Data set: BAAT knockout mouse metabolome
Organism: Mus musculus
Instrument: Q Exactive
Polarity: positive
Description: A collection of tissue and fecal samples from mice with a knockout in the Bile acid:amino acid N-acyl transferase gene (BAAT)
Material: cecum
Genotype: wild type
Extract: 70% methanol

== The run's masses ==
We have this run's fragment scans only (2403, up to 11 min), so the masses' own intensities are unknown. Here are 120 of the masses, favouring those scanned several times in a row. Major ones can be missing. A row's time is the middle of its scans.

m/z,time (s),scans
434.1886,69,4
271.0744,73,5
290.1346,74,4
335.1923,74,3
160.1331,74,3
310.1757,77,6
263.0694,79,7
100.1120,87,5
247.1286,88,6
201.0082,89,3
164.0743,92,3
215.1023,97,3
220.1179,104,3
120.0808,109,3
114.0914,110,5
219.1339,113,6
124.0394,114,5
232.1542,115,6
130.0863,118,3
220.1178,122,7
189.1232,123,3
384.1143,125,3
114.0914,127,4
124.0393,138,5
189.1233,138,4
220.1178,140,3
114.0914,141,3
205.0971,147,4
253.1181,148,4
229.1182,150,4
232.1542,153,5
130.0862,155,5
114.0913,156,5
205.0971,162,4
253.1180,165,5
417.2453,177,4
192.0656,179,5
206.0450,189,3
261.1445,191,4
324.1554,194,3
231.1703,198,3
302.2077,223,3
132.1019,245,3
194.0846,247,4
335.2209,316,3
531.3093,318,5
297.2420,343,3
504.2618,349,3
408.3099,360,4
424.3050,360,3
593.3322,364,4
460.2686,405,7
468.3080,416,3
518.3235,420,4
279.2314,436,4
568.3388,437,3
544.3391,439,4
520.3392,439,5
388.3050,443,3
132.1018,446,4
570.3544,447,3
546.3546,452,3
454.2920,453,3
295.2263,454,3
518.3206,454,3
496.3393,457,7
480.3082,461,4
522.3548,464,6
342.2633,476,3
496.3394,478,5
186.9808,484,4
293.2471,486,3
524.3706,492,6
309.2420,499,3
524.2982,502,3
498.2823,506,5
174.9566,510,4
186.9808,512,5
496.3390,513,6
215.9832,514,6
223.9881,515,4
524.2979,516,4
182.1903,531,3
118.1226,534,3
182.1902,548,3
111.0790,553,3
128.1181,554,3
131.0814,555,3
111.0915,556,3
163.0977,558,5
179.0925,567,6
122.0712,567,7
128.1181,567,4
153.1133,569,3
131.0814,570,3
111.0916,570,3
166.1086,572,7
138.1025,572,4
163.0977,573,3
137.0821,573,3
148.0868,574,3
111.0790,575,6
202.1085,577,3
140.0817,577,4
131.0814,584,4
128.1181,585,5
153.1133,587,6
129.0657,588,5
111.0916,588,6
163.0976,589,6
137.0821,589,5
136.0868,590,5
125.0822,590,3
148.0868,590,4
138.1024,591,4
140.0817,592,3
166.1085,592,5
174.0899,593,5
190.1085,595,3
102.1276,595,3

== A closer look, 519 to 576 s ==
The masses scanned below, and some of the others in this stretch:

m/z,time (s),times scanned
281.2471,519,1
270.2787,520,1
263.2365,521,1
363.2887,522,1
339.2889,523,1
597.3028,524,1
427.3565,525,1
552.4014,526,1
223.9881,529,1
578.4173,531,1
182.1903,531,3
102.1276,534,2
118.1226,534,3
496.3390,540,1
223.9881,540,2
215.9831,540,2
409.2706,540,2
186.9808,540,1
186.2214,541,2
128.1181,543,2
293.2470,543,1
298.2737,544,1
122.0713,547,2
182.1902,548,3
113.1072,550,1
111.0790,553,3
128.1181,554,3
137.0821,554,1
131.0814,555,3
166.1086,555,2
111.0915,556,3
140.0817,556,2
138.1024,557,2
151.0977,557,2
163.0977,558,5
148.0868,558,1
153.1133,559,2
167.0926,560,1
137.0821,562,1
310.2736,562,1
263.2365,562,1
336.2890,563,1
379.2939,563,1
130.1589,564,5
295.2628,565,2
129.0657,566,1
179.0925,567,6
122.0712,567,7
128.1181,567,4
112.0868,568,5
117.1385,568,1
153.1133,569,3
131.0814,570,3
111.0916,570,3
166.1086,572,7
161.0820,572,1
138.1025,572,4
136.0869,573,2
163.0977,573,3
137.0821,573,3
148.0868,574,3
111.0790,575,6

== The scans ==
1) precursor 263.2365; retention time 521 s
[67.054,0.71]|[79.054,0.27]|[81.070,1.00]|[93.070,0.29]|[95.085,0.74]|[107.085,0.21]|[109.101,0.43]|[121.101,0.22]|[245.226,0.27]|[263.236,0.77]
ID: The ion is C18H31O+. (p = 1.00). Class: Fatty Acyls.
Annotated peaks:
m/z 263.236 C18H31O+ (precursor)
m/z 245.226 C18H29+ (loss of H2O)
m/z 121.101 C9H13+
m/z 109.101 C8H13+
m/z 107.085 C8H11+
m/z 95.085 C7H11+
m/z 93.070 C7H9+
m/z 81.070 C6H9+
m/z 79.054 C6H7+
m/z 67.054 C5H7+

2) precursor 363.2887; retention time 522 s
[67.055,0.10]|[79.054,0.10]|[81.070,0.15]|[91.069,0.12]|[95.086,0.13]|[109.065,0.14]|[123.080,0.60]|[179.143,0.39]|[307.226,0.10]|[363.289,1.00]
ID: The ion is C23H39O3+. (p = 1.00). Class: Fatty Acyls.
Annotated peaks:
m/z 363.289 C23H39O3+ (precursor)
m/z 307.226 C19H31O3+ (loss of C4H8)
m/z 179.143 C12H19O+
m/z 123.080 C8H11O+
m/z 109.065 C7H9O+
m/z 95.086 C7H11+
m/z 81.070 C6H9+
m/z 79.054 C6H7+
m/z 67.055 C5H7+

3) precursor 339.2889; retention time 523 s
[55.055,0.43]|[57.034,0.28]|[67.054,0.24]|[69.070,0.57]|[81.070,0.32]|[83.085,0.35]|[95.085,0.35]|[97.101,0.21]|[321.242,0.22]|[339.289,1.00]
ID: The ion is C21H39O3+. (p = 1.00). Class: Glycerolipids.
Annotated peaks:
m/z 339.289 C21H39O3+ (precursor)
m/z 97.101 C7H13+
m/z 95.085 C7H11+
m/z 83.085 C6H11+
m/z 81.070 C6H9+
m/z 69.070 C5H9+
m/z 67.054 C5H7+
m/z 57.034 C3H5O+
m/z 55.055 C4H7+

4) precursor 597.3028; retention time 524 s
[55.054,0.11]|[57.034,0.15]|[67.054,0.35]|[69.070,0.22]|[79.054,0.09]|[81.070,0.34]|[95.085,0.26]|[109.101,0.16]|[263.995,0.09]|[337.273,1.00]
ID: Tentatively the lipid LPI 18:2 (C27H49O12P, [M+H]+). (p = 0.64).
Annotated peaks:
m/z 337.273 C21H37O3+
m/z 109.101 C8H13+
m/z 95.085 C7H11+
m/z 81.070 C6H9+
m/z 79.054 C6H7+
m/z 69.070 C5H9+
m/z 67.054 C5H7+
m/z 57.034 C3H5O+
m/z 55.054 C4H7+

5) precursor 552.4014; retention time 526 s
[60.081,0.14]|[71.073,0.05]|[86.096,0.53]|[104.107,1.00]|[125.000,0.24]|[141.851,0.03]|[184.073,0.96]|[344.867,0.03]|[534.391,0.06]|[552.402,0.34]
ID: Level 3: LPC 20:0 | C28H58NO7P | [M+H]+.
Annotated peaks:
m/z 552.402 C28H59NO7P+ (precursor)
m/z 534.391 C28H57NO6P+ (loss of H2O)
m/z 184.073 C5H15NO4P+
m/z 125.000 C2H6O4P+
m/z 104.107 C5H14NO+
m/z 86.096 C5H12N+
m/z 60.081 C3H10N+

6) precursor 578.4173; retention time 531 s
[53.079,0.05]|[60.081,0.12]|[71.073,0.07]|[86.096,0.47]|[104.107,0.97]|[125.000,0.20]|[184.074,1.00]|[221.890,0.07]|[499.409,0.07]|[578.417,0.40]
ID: Lipid: LPC 22:1 (C30H60NO7P, [M+H]+). The chain is known only by its carbons and double bonds.
Annotated peaks:
m/z 578.417 C30H61NO7P+ (precursor)
m/z 184.074 C5H15NO4P+
m/z 125.000 C2H6O4P+
m/z 104.107 C5H14NO+
m/z 86.096 C5H12N+
m/z 60.081 C3H10N+

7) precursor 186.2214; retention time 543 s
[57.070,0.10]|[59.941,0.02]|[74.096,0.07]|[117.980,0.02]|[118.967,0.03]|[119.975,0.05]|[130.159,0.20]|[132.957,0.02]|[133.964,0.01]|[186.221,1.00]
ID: The ion is C12H28N+. (p = 1.00). Class: Organonitrogen compounds.
Annotated peaks:
m/z 186.221 C12H28N+ (precursor)
m/z 130.159 C8H20N+ (loss of C4H8)
m/z 74.096 C4H12N+
m/z 57.070 C4H9+

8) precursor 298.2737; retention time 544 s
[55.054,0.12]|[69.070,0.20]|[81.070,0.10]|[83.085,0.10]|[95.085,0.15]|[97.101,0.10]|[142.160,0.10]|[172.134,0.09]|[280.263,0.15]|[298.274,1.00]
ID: The ion is C18H36NO2+. (p = 0.99).
Structure candidates, most likely first:
8-(3-octylaziridin-2-yl)octanoic acid, CCCCCCCCC1NC1CCCCCCCC(=O)O as [M+H]+: 0.37
18-aminooctadec-2-enoic acid, NCCCCCCCCCCCCCCCC=CC(=O)O as [M+H]+: 0.10
10-amino-9-hydroxyoctadecanoic acid, CCCCCCCCC(N)C(O)CCCCCCCC(=O)O as [M+H-H2O]+: 0.04
not listed: 0.49
Annotated peaks:
m/z 298.274 C18H36NO2+ (precursor)
m/z 280.263 C18H34NO+ (loss of H2O)
m/z 172.134 C9H18NO2+
m/z 142.160 C9H20N+
m/z 97.101 C7H13+
m/z 95.085 C7H11+
m/z 83.085 C6H11+
m/z 81.070 C6H9+
m/z 69.070 C5H9+
m/z 55.054 C4H7+

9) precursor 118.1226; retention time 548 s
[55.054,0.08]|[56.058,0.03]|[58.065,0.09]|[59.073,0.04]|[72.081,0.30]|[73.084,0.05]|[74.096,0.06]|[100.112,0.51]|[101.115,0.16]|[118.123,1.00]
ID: C6H16NO+; most likely C6H15NO as [M+H]+. No structure assigned. (p = 0.99).
Structure candidates for C6H15NO [M+H]+, most likely first:
N,N-Diethylethanolamine, CCN(CC)CCO: 0.38
3-(ethylamino)butan-2-ol, CCNC(C)C(C)O: 0.07
not listed: 0.55
Annotated peaks:
m/z 118.123 C6H16NO+ (precursor)
m/z 100.112 C6H14N+ (loss of H2O)
m/z 74.096 C4H12N+ (loss of C2H4O)
m/z 72.081 C4H10N+ (loss of C2H6O)
m/z 58.065 C3H8N+ (loss of C3H8O)
m/z 55.054 C4H7+

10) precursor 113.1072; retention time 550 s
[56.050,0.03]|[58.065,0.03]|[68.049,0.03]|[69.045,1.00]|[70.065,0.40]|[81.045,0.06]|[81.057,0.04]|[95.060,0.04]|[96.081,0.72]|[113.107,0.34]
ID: C6H13N2+; most likely C6H12N2 as [M+H]+. No structure assigned. (p = 0.99).
Structure candidates for C6H12N2 [M+H]+, most likely first:
2,4,5-trimethyl-2,3-dihydro-1H-imidazole, CC1=C(C)NC(C)N1: 0.06
5,6-dimethyl-1,2,3,6-tetrahydropyrazine, CC1=NCCNC1C: 0.06
not listed: 0.88
Annotated peaks:
m/z 113.107 C6H13N2+ (precursor)
m/z 96.081 C6H10N+ (loss of NH3)
m/z 70.065 C4H8N+ (loss of C2H5N)
m/z 69.045 C3H5N2+ (loss of C3H8)

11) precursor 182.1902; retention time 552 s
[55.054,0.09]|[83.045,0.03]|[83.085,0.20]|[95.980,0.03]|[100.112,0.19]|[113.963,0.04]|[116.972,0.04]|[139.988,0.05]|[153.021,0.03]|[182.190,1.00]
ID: The ion is C12H24N+. (p = 1.00). Class: Organonitrogen compounds.
Annotated peaks:
m/z 182.190 C12H24N+ (precursor)
m/z 100.112 C6H14N+ (loss of C6H10)
m/z 83.085 C6H11+ (loss of C6H13N)
m/z 55.054 C4H7+

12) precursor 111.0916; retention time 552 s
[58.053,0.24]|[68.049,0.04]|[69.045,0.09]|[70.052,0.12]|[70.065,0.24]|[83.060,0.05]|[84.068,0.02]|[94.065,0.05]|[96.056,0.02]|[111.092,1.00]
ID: The ion is C6H11N2+. (p = 1.00).
Annotated peaks:
m/z 111.092 C6H11N2+ (precursor)
m/z 94.065 C6H8N+ (loss of NH3)
m/z 83.060 C4H7N2+ (loss of C2H4)
m/z 70.065 C4H8N+ (loss of C2H3N)
m/z 69.045 C3H5N2+ (loss of C3H6)
m/z 68.049 C4H6N+ (loss of C2H5N)

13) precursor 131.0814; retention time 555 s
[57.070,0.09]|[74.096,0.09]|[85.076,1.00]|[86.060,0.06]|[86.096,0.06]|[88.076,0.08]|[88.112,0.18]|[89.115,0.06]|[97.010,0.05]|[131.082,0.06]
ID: C5H11N2O2+; most likely C5H10N2O2 as [M+H]+. No structure assigned. (p = 0.95). Class: Carboxylic acids and derivatives.
Structure candidates for C5H10N2O2 [M+H]+, most likely first:
O=C(O)C1CCCNN1: 0.09
5-methylpyrazolidine-3-carboxylic acid, CC1CC(C(=O)O)NN1: 0.04
piperazine-2-carboxylic acid, O=C(O)C1CNCCN1: 0.03
not listed: 0.84
Annotated peaks:
m/z 131.082 C5H11N2O2+ (precursor)
m/z 88.076 C4H10NO+ (loss of HNCO)
m/z 86.060 C4H8NO+ (loss of CH3NO)
m/z 85.076 C4H9N2+ (loss of CH2O2)
m/z 57.070 C4H9+ (loss of CH2N2O2)

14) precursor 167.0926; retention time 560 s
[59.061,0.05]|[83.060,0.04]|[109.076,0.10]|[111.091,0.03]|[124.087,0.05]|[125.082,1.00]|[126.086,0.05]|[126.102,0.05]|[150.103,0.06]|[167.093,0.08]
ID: C7H11N4O+; most likely C7H10N4O as [M+H]+. No structure assigned. (p = 0.94). Class: Organonitrogen compounds.
Structure candidates for C7H10N4O [M+H]+, most likely first:
CC(=O)Nc1nc(C)nc(C)n1 (in silico): 0.06
CC(=O)Nc1nnc(C)c(C)n1 (in silico): 0.05
N-[6-(methylamino)pyrimidin-4-yl]acetamide, CNc1cc(NC(C)=O)ncn1: 0.04
not listed: 0.85
Annotated peaks:
m/z 167.093 C7H11N4O+ (precursor)
m/z 125.082 C5H9N4+ (loss of C2H2O)
m/z 124.087 C6H10N3+ (loss of HNCO)
m/z 109.076 C6H9N2+ (loss of CH2N2O)
m/z 59.061 C2H7N2+

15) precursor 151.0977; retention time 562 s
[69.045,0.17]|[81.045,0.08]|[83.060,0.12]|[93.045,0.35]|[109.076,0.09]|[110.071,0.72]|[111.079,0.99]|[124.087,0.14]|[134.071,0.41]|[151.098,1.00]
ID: The ion is C7H11N4+. (p = 0.99).
Annotated peaks:
m/z 151.098 C7H11N4+ (precursor)
m/z 134.071 C7H8N3+ (loss of NH3)
m/z 124.087 C6H10N3+ (loss of HCN)
m/z 110.071 C5H8N3+ (loss of C2H3N)
m/z 109.076 C6H9N2+ (loss of CH2N2)
m/z 93.045 C5H5N2+ (loss of C2H6N2)
m/z 83.060 C4H7N2+ (loss of C3H4N2)
m/z 81.045 C4H5N2+ (loss of C3H6N2)
m/z 69.045 C3H5N2+ (loss of C4H6N2)

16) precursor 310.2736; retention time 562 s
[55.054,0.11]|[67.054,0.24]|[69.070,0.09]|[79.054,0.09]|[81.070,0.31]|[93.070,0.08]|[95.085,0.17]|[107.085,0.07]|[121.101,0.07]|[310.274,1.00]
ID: The ion is C19H36NO2+. (p = 0.99).
Annotated peaks:
m/z 310.274 C19H36NO2+ (precursor)
m/z 121.101 C9H13+
m/z 107.085 C8H11+
m/z 95.085 C7H11+
m/z 93.070 C7H9+
m/z 81.070 C6H9+
m/z 79.054 C6H7+
m/z 69.070 C5H9+
m/z 67.054 C5H7+
m/z 55.054 C4H7+

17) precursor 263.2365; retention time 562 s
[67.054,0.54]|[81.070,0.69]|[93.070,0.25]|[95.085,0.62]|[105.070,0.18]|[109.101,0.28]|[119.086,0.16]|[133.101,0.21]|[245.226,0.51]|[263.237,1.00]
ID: The ion is C18H31O+. (p = 1.00). Class: Fatty Acyls.
Annotated peaks:
m/z 263.237 C18H31O+ (precursor)
m/z 245.226 C18H29+ (loss of H2O)
m/z 133.101 C10H13+
m/z 119.086 C9H11+
m/z 109.101 C8H13+
m/z 105.070 C8H9+
m/z 95.085 C7H11+
m/z 93.070 C7H9+
m/z 81.070 C6H9+
m/z 67.054 C5H7+

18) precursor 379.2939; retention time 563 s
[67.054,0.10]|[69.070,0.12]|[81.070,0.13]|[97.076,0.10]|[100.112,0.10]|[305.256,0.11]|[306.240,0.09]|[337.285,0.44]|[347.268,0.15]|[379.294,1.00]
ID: Mass differences fit CH4O to 347.268. Low-mass fragments fit 100.112 C6H14N+, 97.076 C5H9N2+, 81.070 C6H9+, 69.070 C5H9+, 67.054 C5H7+. Ranked ion formulas (unconfirmed): C22H39N2O3+, score 0.49. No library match.

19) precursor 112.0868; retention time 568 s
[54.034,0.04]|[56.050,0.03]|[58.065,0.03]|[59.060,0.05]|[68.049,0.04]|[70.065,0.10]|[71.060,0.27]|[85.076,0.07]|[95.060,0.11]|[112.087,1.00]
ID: The ion is C5H10N3+. (p = 1.00).
Annotated peaks:
m/z 112.087 C5H10N3+ (precursor)
m/z 95.060 C5H7N2+ (loss of NH3)
m/z 85.076 C4H9N2+ (loss of HCN)
m/z 71.060 C3H7N2+ (loss of C2H3N)
m/z 70.065 C4H8N+ (loss of CH2N2)
m/z 68.049 C4H6N+ (loss of CH4N2)
m/z 59.060 C2H7N2+ (loss of C3H3N)
m/z 58.065 C3H8N+ (loss of C2H2N2)
m/z 56.050 C3H6N+ (loss of C2H4N2)
m/z 54.034 C3H4N+ (loss of C2H6N2)

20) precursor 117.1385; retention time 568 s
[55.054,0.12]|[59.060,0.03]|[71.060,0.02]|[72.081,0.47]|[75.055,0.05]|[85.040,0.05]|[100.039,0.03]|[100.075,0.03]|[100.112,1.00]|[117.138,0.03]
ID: C6H17N2+; most likely C6H16N2 as [M+H]+. No structure assigned. (p = 0.98). Class: Organonitrogen compounds.
Annotated peaks:
m/z 117.138 C6H17N2+ (precursor)
m/z 100.112 C6H14N+ (loss of NH3)
m/z 72.081 C4H10N+ (loss of C2H7N)
m/z 55.054 C4H7+

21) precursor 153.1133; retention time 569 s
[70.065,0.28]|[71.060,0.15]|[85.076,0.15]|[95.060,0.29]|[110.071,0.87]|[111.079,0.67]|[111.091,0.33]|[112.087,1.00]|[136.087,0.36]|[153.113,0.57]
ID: The ion is C7H13N4+. (p = 1.00).
Annotated peaks:
m/z 153.113 C7H13N4+ (precursor)
m/z 136.087 C7H10N3+ (loss of NH3)
m/z 112.087 C5H10N3+ (loss of C2H3N)
m/z 111.091 C6H11N2+ (loss of CH2N2)
m/z 110.071 C5H8N3+ (loss of C2H5N)
m/z 95.060 C5H7N2+ (loss of C2H6N2)
m/z 85.076 C4H9N2+ (loss of C3H4N2)
m/z 71.060 C3H7N2+ (loss of C4H6N2)
m/z 70.065 C4H8N+ (loss of C3H5N3)

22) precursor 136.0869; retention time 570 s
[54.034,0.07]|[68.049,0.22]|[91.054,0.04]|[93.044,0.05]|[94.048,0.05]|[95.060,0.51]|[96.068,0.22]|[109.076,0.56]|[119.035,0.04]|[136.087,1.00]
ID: The ion is C7H10N3+. (p = 1.00).
Annotated peaks:
m/z 136.087 C7H10N3+ (precursor)
m/z 109.076 C6H9N2+ (loss of HCN)
m/z 95.060 C5H7N2+ (loss of C2H3N)
m/z 93.044 C5H5N2+ (loss of C2H5N)
m/z 68.049 C4H6N+ (loss of C3H4N2)
m/z 54.034 C3H4N+ (loss of C4H6N2)

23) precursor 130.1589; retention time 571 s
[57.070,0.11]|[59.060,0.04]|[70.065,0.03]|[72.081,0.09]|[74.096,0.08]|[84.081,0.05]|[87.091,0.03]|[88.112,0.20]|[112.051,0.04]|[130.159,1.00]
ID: The ion is C8H20N+. (p = 1.00). Class: Organonitrogen compounds.
Annotated peaks:
m/z 130.159 C8H20N+ (precursor)
m/z 88.112 C5H14N+ (loss of C3H6)
m/z 74.096 C4H12N+ (loss of C4H8)
m/z 72.081 C4H10N+ (loss of C4H10)
m/z 57.070 C4H9+ (loss of C4H11N)

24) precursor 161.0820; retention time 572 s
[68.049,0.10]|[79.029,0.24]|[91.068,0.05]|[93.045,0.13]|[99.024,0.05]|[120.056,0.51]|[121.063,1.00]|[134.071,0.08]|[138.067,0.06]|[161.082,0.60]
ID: The ion is C8H9N4+. (p = 1.00).
Annotated peaks:
m/z 161.082 C8H9N4+ (precursor)
m/z 134.071 C7H8N3+ (loss of HCN)
m/z 121.063 C6H7N3+•
m/z 120.056 C6H6N3+ (loss of C2H3N)
m/z 93.045 C5H5N2+ (loss of C3H4N2)
m/z 79.029 C4H3N2+ (loss of C4H6N2)
m/z 68.049 C4H6N+ (loss of C4H3N3)

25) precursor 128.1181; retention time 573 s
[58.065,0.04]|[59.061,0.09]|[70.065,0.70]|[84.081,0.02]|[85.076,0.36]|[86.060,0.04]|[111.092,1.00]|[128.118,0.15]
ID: C6H14N3+; most likely C6H13N3 as [M+H]+. No structure assigned. (p = 0.91).
Structure candidates for C6H13N3 [M+H]+, most likely first:
2-(2-methyl-4,5-dihydroimidazol-1-yl)ethanamine, CC1=NCCN1CCN: 0.23
(2-methyl-1,4,5,6-tetrahydropyrimidin-6-yl)methanamine, CC1=NCCC(CN)N1: 0.06
2,6-dimethyl-1,4,5,6-tetrahydropyrimidin-4-amine, CC1=NC(N)CC(C)N1: 0.04
not listed: 0.67
Annotated peaks:
m/z 128.118 C6H14N3+ (precursor)
m/z 111.092 C6H11N2+ (loss of NH3)
m/z 85.076 C4H9N2+ (loss of C2H5N)
m/z 70.065 C4H8N+ (loss of C2H6N2)
m/z 59.061 C2H7N2+ (loss of C4H7N)

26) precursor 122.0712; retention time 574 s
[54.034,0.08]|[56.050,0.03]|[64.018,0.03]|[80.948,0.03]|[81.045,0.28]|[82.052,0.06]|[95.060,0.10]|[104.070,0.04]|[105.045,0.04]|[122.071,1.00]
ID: The ion is C6H8N3+. (p = 1.00).
Annotated peaks:
m/z 122.071 C6H8N3+ (precursor)
m/z 105.045 C6H5N2+ (loss of NH3)
m/z 95.060 C5H7N2+ (loss of HCN)
m/z 81.045 C4H5N2+ (loss of C2H3N)
m/z 64.018 C4H2N+ (loss of C2H6N2)
m/z 56.050 C3H6N+ (loss of C3H2N2)
m/z 54.034 C3H4N+ (loss of C3H4N2)

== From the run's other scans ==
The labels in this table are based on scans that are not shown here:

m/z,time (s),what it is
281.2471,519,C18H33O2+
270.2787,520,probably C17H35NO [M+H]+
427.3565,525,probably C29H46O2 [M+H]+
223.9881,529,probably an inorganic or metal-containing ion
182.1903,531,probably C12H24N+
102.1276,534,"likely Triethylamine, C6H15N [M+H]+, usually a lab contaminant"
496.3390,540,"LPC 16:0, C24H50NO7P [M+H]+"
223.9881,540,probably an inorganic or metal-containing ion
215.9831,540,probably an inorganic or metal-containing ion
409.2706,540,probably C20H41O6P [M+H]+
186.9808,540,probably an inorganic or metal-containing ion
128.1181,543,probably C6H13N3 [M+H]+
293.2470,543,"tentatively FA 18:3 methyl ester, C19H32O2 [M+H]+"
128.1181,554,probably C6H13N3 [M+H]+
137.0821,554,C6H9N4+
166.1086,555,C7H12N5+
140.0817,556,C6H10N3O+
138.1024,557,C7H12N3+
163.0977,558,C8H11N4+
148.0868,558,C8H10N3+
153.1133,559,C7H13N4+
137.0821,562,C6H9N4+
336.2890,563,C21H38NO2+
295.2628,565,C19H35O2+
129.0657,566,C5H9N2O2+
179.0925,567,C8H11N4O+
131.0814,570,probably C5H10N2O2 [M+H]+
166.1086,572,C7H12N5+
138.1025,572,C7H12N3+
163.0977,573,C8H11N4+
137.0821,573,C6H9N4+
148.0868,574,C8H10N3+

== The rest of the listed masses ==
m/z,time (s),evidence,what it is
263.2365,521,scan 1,C18H31O+
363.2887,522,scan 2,C23H39O3+
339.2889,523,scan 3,C21H39O3+
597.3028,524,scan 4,"tentatively LPI 18:2, C27H49O12P [M+H]+"
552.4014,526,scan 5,"LPC 20:0, C28H58NO7P [M+H]+"
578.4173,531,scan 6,"LPC 22:1, C30H60NO7P [M+H]+"
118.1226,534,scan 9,probably C6H15NO [M+H]+
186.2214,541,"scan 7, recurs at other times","C12H28N+ (perhaps background, or a peak's tail)"
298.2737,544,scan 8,C18H36NO2+
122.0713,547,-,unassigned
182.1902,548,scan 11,C12H24N+
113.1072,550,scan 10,probably C6H12N2 [M+H]+
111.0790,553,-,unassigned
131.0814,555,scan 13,probably C5H10N2O2 [M+H]+
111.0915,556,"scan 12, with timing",probably [M+H-NH3]+ of the molecule that gives 128.1181 (C6H13N3)
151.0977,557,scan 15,C7H11N4+
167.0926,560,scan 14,probably C7H10N4O [M+H]+
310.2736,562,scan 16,C19H36NO2+
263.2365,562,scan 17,C18H31O+
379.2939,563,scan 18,unassigned
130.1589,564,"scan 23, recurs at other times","C8H20N+ (perhaps background, or a peak's tail)"
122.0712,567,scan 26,C6H8N3+
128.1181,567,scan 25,probably C6H13N3 [M+H]+
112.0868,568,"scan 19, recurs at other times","C5H10N3+ (perhaps background, or a peak's tail)"
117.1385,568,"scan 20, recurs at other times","probably C6H16N2 [M+H]+ (perhaps background, or a peak's tail)"
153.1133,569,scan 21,C7H13N4+
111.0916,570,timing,probably [M+H-NH3]+ of the molecule that gives 128.1181 (C6H13N3)
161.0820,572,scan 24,C8H9N4+
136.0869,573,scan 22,C7H10N3+
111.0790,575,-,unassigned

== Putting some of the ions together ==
- At 554 s, 2 masses probably come from one molecule, C6H13N3: 128.1181 [M+H]+ and 111.0915 [M+H-NH3]+.
- At 567 s, 2 masses probably come from one molecule, C6H13N3: 128.1181 [M+H]+ and 111.0916 [M+H-NH3]+.